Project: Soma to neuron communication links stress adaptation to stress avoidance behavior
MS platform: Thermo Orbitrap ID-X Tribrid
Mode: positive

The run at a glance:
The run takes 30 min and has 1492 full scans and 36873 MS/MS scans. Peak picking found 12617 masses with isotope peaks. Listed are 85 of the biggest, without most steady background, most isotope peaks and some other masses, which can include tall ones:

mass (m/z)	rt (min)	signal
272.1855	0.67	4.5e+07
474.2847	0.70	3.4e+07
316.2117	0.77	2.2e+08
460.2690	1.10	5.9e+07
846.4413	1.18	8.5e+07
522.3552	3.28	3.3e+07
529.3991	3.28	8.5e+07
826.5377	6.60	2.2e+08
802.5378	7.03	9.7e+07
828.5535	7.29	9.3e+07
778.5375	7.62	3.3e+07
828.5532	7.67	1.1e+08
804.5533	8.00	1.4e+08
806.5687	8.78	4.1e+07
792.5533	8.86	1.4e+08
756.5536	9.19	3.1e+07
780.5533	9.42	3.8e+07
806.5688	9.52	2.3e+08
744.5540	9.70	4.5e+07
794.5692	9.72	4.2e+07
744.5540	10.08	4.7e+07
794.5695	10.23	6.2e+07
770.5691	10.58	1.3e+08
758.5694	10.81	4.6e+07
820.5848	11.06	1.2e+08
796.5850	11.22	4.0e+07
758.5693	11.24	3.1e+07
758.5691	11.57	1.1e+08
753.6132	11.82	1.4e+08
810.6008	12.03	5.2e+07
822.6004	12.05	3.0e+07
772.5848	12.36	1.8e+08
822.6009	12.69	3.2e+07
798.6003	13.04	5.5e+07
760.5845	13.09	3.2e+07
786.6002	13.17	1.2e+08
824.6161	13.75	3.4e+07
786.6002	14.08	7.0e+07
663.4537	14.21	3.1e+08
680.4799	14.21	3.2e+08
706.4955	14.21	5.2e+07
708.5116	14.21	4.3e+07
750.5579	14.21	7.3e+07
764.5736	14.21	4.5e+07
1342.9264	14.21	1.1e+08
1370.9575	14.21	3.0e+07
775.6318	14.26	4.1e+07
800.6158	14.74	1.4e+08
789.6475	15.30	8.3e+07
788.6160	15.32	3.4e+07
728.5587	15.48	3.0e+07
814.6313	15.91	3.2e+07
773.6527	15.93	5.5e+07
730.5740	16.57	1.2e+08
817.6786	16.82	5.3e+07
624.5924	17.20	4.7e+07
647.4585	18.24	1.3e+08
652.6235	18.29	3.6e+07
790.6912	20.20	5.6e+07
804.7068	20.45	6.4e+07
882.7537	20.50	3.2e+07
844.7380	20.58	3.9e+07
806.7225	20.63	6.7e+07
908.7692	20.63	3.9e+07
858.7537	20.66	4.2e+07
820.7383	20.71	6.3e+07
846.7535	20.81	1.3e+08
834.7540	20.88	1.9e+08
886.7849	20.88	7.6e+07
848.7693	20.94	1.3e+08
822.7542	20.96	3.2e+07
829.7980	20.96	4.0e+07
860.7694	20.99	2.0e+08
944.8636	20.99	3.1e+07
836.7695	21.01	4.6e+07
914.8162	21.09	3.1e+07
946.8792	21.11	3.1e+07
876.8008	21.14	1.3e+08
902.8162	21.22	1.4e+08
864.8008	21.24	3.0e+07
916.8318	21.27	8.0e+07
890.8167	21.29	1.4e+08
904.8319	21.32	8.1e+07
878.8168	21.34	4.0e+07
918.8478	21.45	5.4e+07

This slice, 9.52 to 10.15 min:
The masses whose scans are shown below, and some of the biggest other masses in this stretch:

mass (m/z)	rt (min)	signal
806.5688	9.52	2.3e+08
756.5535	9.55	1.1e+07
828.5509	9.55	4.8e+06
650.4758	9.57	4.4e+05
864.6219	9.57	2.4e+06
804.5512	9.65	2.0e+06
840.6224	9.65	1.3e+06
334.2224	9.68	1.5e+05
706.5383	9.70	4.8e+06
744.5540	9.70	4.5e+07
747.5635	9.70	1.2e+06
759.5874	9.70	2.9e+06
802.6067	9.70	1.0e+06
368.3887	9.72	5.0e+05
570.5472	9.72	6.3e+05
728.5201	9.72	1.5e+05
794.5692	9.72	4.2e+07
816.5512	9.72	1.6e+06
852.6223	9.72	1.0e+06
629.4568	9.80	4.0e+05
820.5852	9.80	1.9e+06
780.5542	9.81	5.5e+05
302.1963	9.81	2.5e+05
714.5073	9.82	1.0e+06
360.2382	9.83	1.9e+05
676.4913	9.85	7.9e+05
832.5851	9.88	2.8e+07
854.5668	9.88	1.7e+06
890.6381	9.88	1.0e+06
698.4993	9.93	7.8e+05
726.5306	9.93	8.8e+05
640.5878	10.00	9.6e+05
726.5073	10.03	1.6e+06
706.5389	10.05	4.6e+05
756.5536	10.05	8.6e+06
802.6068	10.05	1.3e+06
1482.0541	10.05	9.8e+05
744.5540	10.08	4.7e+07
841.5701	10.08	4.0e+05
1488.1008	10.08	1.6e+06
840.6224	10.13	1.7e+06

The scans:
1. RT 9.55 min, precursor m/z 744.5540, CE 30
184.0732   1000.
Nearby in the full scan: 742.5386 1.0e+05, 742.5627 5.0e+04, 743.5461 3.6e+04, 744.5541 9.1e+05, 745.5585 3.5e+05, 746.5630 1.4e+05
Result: C41H79NO8P+; most likely C41H78NO8P as [M+H]+. No structure assigned. Confidence 1.00. Likely class: Glycerophospholipids.
Peaks:
m/z 184.0732 C5H15NO4P+

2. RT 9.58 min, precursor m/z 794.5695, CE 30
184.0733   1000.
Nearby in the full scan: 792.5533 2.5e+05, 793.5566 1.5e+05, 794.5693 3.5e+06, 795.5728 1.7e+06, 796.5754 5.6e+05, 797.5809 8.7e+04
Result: C45H81NO8P+; most likely C45H80NO8P as [M+H]+. No structure assigned. Confidence 1.00. Likely class: Glycerophospholipids.
Peaks:
m/z 184.0733 C5H15NO4P+

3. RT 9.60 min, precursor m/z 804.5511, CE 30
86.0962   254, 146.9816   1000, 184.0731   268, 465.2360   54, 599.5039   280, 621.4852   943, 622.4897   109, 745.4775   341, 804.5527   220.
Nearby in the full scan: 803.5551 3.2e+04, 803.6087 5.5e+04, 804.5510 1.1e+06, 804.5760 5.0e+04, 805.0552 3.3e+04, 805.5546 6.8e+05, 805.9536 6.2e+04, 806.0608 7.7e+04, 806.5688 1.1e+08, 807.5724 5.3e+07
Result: C44H80NNaO8P+; most likely C44H80NO8P as [M+Na]+. No structure assigned. Confidence 0.92.
Peaks:
m/z 804.5527 precursor
m/z 745.4775 C41H71NaO8P+ loss of C3H9N
m/z 599.5039 C39H67O4+
m/z 465.2360 C23H39NaO6P+
m/z 146.9816 C2H5NaO4P+
m/z 86.0962 C5H12N+

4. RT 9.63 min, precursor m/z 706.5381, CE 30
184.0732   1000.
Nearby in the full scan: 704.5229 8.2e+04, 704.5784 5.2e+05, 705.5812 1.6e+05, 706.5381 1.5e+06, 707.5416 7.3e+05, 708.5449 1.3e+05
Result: C38H77NO8P+; most likely C38H76NO8P as [M+H]+. No structure assigned. Confidence 0.97. Likely class: Glycerophospholipids.
Peaks:
m/z 184.0732 C5H15NO4P+

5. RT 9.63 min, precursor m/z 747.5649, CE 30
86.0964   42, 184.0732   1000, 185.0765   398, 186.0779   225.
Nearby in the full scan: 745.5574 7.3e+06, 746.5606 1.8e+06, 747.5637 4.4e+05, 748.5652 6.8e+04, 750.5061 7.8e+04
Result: Ion formula C40H80N2O8P+; adduct and structure open. Another ion of the same compound would help confirm this. Confidence 0.96.
Peaks:
m/z 184.0732 C5H15NO4P+
m/z 86.0964 C5H12N+

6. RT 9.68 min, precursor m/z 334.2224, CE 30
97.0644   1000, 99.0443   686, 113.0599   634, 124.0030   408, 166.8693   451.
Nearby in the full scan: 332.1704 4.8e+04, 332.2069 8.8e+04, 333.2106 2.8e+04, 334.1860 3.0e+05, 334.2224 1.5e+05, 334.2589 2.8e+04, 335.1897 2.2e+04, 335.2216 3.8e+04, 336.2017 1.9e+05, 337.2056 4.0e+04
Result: Ion formula C16H32NO6+; adduct and structure open. Confidence 0.93.
Peaks:
m/z 113.0599 C6H9O2+
m/z 99.0443 C5H7O2+
m/z 97.0644 C6H9O+
Structure candidates for C16H31NO6 [M+H]+, most likely first:
CNC1C(C)OC(OC2C(C)OC(OC)CC2OC)CC1OC 0.14
none of these 0.86

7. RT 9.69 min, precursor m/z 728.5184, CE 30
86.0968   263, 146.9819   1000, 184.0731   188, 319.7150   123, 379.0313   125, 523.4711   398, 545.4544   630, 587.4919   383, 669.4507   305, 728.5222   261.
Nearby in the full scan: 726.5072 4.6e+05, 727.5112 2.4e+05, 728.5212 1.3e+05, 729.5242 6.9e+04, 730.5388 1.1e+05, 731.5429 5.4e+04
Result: Elutes with scan 4, and the two masses fit one molecule, C38H76NO8P, as [M+H]+ there and [M+Na]+ here. The ion is then C38H76NNaO8P+.
Peaks:
m/z 728.5222 precursor
m/z 523.4711 C33H63O4+
m/z 146.9819 C2H5NaO4P+
m/z 86.0968 C5H12N+

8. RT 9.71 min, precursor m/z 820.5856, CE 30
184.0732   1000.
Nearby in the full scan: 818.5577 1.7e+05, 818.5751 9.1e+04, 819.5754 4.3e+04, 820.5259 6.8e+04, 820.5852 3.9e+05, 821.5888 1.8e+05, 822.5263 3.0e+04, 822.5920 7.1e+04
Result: Ion formula C47H83NO8P+; adduct and structure open. Confidence 0.99. Likely class: Glycerophospholipids.
Peaks:
m/z 184.0732 C5H15NO4P+

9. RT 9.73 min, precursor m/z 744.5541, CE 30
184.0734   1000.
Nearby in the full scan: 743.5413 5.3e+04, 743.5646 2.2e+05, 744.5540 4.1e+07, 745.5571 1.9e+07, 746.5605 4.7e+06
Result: C41H79NO8P+; most likely C41H78NO8P as [M+H]+. No structure assigned. Confidence 1.00. Likely class: Glycerophospholipids.
Peaks:
m/z 184.0734 C5H15NO4P+

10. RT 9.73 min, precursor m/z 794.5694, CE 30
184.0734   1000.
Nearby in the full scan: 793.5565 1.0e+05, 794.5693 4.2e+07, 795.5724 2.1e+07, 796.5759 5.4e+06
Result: C45H81NO8P+; most likely C45H80NO8P as [M+H]+. No structure assigned. Confidence 1.00.
Peaks:
m/z 184.0734 C5H15NO4P+

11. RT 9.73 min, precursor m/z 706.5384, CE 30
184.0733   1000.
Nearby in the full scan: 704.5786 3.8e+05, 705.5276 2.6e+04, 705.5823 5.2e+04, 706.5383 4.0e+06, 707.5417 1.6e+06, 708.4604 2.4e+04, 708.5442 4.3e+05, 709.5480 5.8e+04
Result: C38H77NO8P+; most likely C38H76NO8P as [M+H]+. No structure assigned. Confidence 0.97. Likely class: Glycerophospholipids.
Peaks:
m/z 184.0733 C5H15NO4P+

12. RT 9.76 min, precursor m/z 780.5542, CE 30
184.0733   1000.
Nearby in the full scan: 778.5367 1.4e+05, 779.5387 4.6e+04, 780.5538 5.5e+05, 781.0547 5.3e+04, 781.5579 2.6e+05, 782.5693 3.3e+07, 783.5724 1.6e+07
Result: C44H79NO8P+; most likely C44H78NO8P as [M+H]+. No structure assigned. Confidence 0.99.
Peaks:
m/z 184.0733 C5H15NO4P+

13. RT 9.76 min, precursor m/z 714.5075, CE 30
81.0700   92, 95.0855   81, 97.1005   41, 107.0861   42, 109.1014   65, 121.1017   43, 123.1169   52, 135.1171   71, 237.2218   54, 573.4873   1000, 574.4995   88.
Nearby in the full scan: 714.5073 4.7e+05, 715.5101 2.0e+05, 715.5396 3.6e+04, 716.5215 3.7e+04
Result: [M+H]+ of PE 34:3, C39H72NO8P (rule-based lipid annotation).
Peaks:
m/z 573.4873 C37H65O4+
m/z 237.2218 C16H29O+
m/z 135.1171 C10H15+
m/z 123.1169 C9H15+
m/z 121.1017 C9H13+
m/z 109.1014 C8H13+
m/z 107.0861 C8H11+
m/z 97.1005 C7H13+
m/z 95.0855 C7H11+
m/z 81.0700 C6H9+

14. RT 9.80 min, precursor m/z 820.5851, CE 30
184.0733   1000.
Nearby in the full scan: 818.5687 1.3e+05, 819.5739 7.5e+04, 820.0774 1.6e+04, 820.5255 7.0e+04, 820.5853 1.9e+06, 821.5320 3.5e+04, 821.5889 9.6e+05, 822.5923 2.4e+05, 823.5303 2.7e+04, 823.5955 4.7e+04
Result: C47H83NO8P+; most likely C47H82NO8P as [M+H]+. No structure assigned. Confidence 0.96.
Peaks:
m/z 184.0733 C5H15NO4P+

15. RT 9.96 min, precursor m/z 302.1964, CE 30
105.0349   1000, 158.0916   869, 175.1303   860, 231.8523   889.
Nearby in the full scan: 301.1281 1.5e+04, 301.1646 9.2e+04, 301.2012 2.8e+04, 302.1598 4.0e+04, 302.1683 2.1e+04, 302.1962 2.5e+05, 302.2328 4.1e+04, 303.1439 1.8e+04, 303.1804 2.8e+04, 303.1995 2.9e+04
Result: Tentative composition C15H28NO5+. A better scan would help confirm this. Much of the strong signal is not assigned to this ion.

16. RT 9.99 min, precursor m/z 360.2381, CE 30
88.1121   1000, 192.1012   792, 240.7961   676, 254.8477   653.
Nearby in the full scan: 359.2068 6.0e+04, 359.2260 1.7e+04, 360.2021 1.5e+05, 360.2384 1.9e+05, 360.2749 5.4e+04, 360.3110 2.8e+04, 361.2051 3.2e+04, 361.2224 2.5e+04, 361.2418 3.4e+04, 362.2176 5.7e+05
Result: Tentative composition C18H34NO6+. Confidence 0.52. The spectrum may be mixed.
Peaks:
m/z 192.1012 C11H14NO2+
m/z 88.1121 C5H14N+

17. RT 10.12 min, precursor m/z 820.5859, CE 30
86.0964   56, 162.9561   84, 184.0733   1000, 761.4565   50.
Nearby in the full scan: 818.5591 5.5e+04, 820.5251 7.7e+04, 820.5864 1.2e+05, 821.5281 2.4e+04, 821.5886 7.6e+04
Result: Ion formula C47H83NO8P+; adduct and structure open. Confidence 0.99.
Peaks:
m/z 184.0733 C5H15NO4P+
m/z 86.0964 C5H12N+

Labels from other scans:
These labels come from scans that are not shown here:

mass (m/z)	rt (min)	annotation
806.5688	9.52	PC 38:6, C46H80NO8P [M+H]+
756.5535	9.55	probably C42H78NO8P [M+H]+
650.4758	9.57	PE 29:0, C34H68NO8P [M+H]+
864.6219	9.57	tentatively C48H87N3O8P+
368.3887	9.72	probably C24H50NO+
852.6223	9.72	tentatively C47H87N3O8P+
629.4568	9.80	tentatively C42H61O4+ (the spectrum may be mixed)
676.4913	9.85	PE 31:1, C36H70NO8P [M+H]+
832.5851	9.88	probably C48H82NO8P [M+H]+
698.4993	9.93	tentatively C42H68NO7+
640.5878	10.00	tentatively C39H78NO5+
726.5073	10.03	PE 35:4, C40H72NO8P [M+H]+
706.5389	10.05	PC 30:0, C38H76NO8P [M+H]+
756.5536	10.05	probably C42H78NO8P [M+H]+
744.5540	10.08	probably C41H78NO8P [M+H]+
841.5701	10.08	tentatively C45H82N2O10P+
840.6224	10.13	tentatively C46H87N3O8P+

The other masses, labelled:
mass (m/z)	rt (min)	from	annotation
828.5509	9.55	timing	probably [M+Na]+ of the molecule that gives 806.5688 (PC 38:6)
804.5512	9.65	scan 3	probably C44H80NO8P [M+Na]+
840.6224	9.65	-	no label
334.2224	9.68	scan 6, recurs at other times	C16H32NO6+ (perhaps background, or a peak's tail)
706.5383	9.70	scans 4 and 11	probably C38H76NO8P [M+H]+
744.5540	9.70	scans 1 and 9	probably C41H78NO8P [M+H]+
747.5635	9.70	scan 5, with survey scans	probably an isotope peak of 744.5540, and not the ion that its scan alone suggests
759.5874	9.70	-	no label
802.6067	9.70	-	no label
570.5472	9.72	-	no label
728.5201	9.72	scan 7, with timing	probably [M+Na]+ of the molecule that gives 706.5383 (C38H76NO8P)
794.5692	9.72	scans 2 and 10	probably C45H80NO8P [M+H]+
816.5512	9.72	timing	probably [M+Na]+ of the molecule that gives 794.5692 (C45H80NO8P)
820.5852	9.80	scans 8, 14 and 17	probably C47H82NO8P [M+H]+
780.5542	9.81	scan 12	probably C44H78NO8P [M+H]+
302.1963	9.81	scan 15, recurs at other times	tentatively C15H28NO5+ (the spectrum may be mixed) (perhaps background, or a peak's tail)
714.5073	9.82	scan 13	PE 34:3, C39H72NO8P [M+H]+
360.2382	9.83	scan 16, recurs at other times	tentatively C18H34NO6+ (the spectrum may be mixed) (perhaps background, or a peak's tail)
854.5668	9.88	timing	probably [M+Na]+ of the molecule that gives 832.5851 (C48H82NO8P)
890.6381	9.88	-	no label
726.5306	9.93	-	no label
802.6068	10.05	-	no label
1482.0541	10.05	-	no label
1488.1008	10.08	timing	probably [2M+H]+ of the molecule that gives 744.5540 (C41H78NO8P)

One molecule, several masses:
- At 9.52 min, 2 masses probably come from one molecule, PC 38:6 (C46H80NO8P): 806.5688 [M+H]+ and 828.5509 [M+Na]+.
- At 9.70 min, 2 masses probably come from one molecule, C38H76NO8P: 706.5383 [M+H]+ and 728.5201 [M+Na]+.
- At 9.72 min, 2 masses probably come from one molecule, C45H80NO8P: 794.5692 [M+H]+ and 816.5512 [M+Na]+.
- At 9.88 min, 2 masses probably come from one molecule, C48H82NO8P: 832.5851 [M+H]+ and 854.5668 [M+Na]+.
- At 10.08 min, 2 masses probably come from one molecule, C41H78NO8P: 744.5540 [M+H]+ and 1488.1008 [2M+H]+.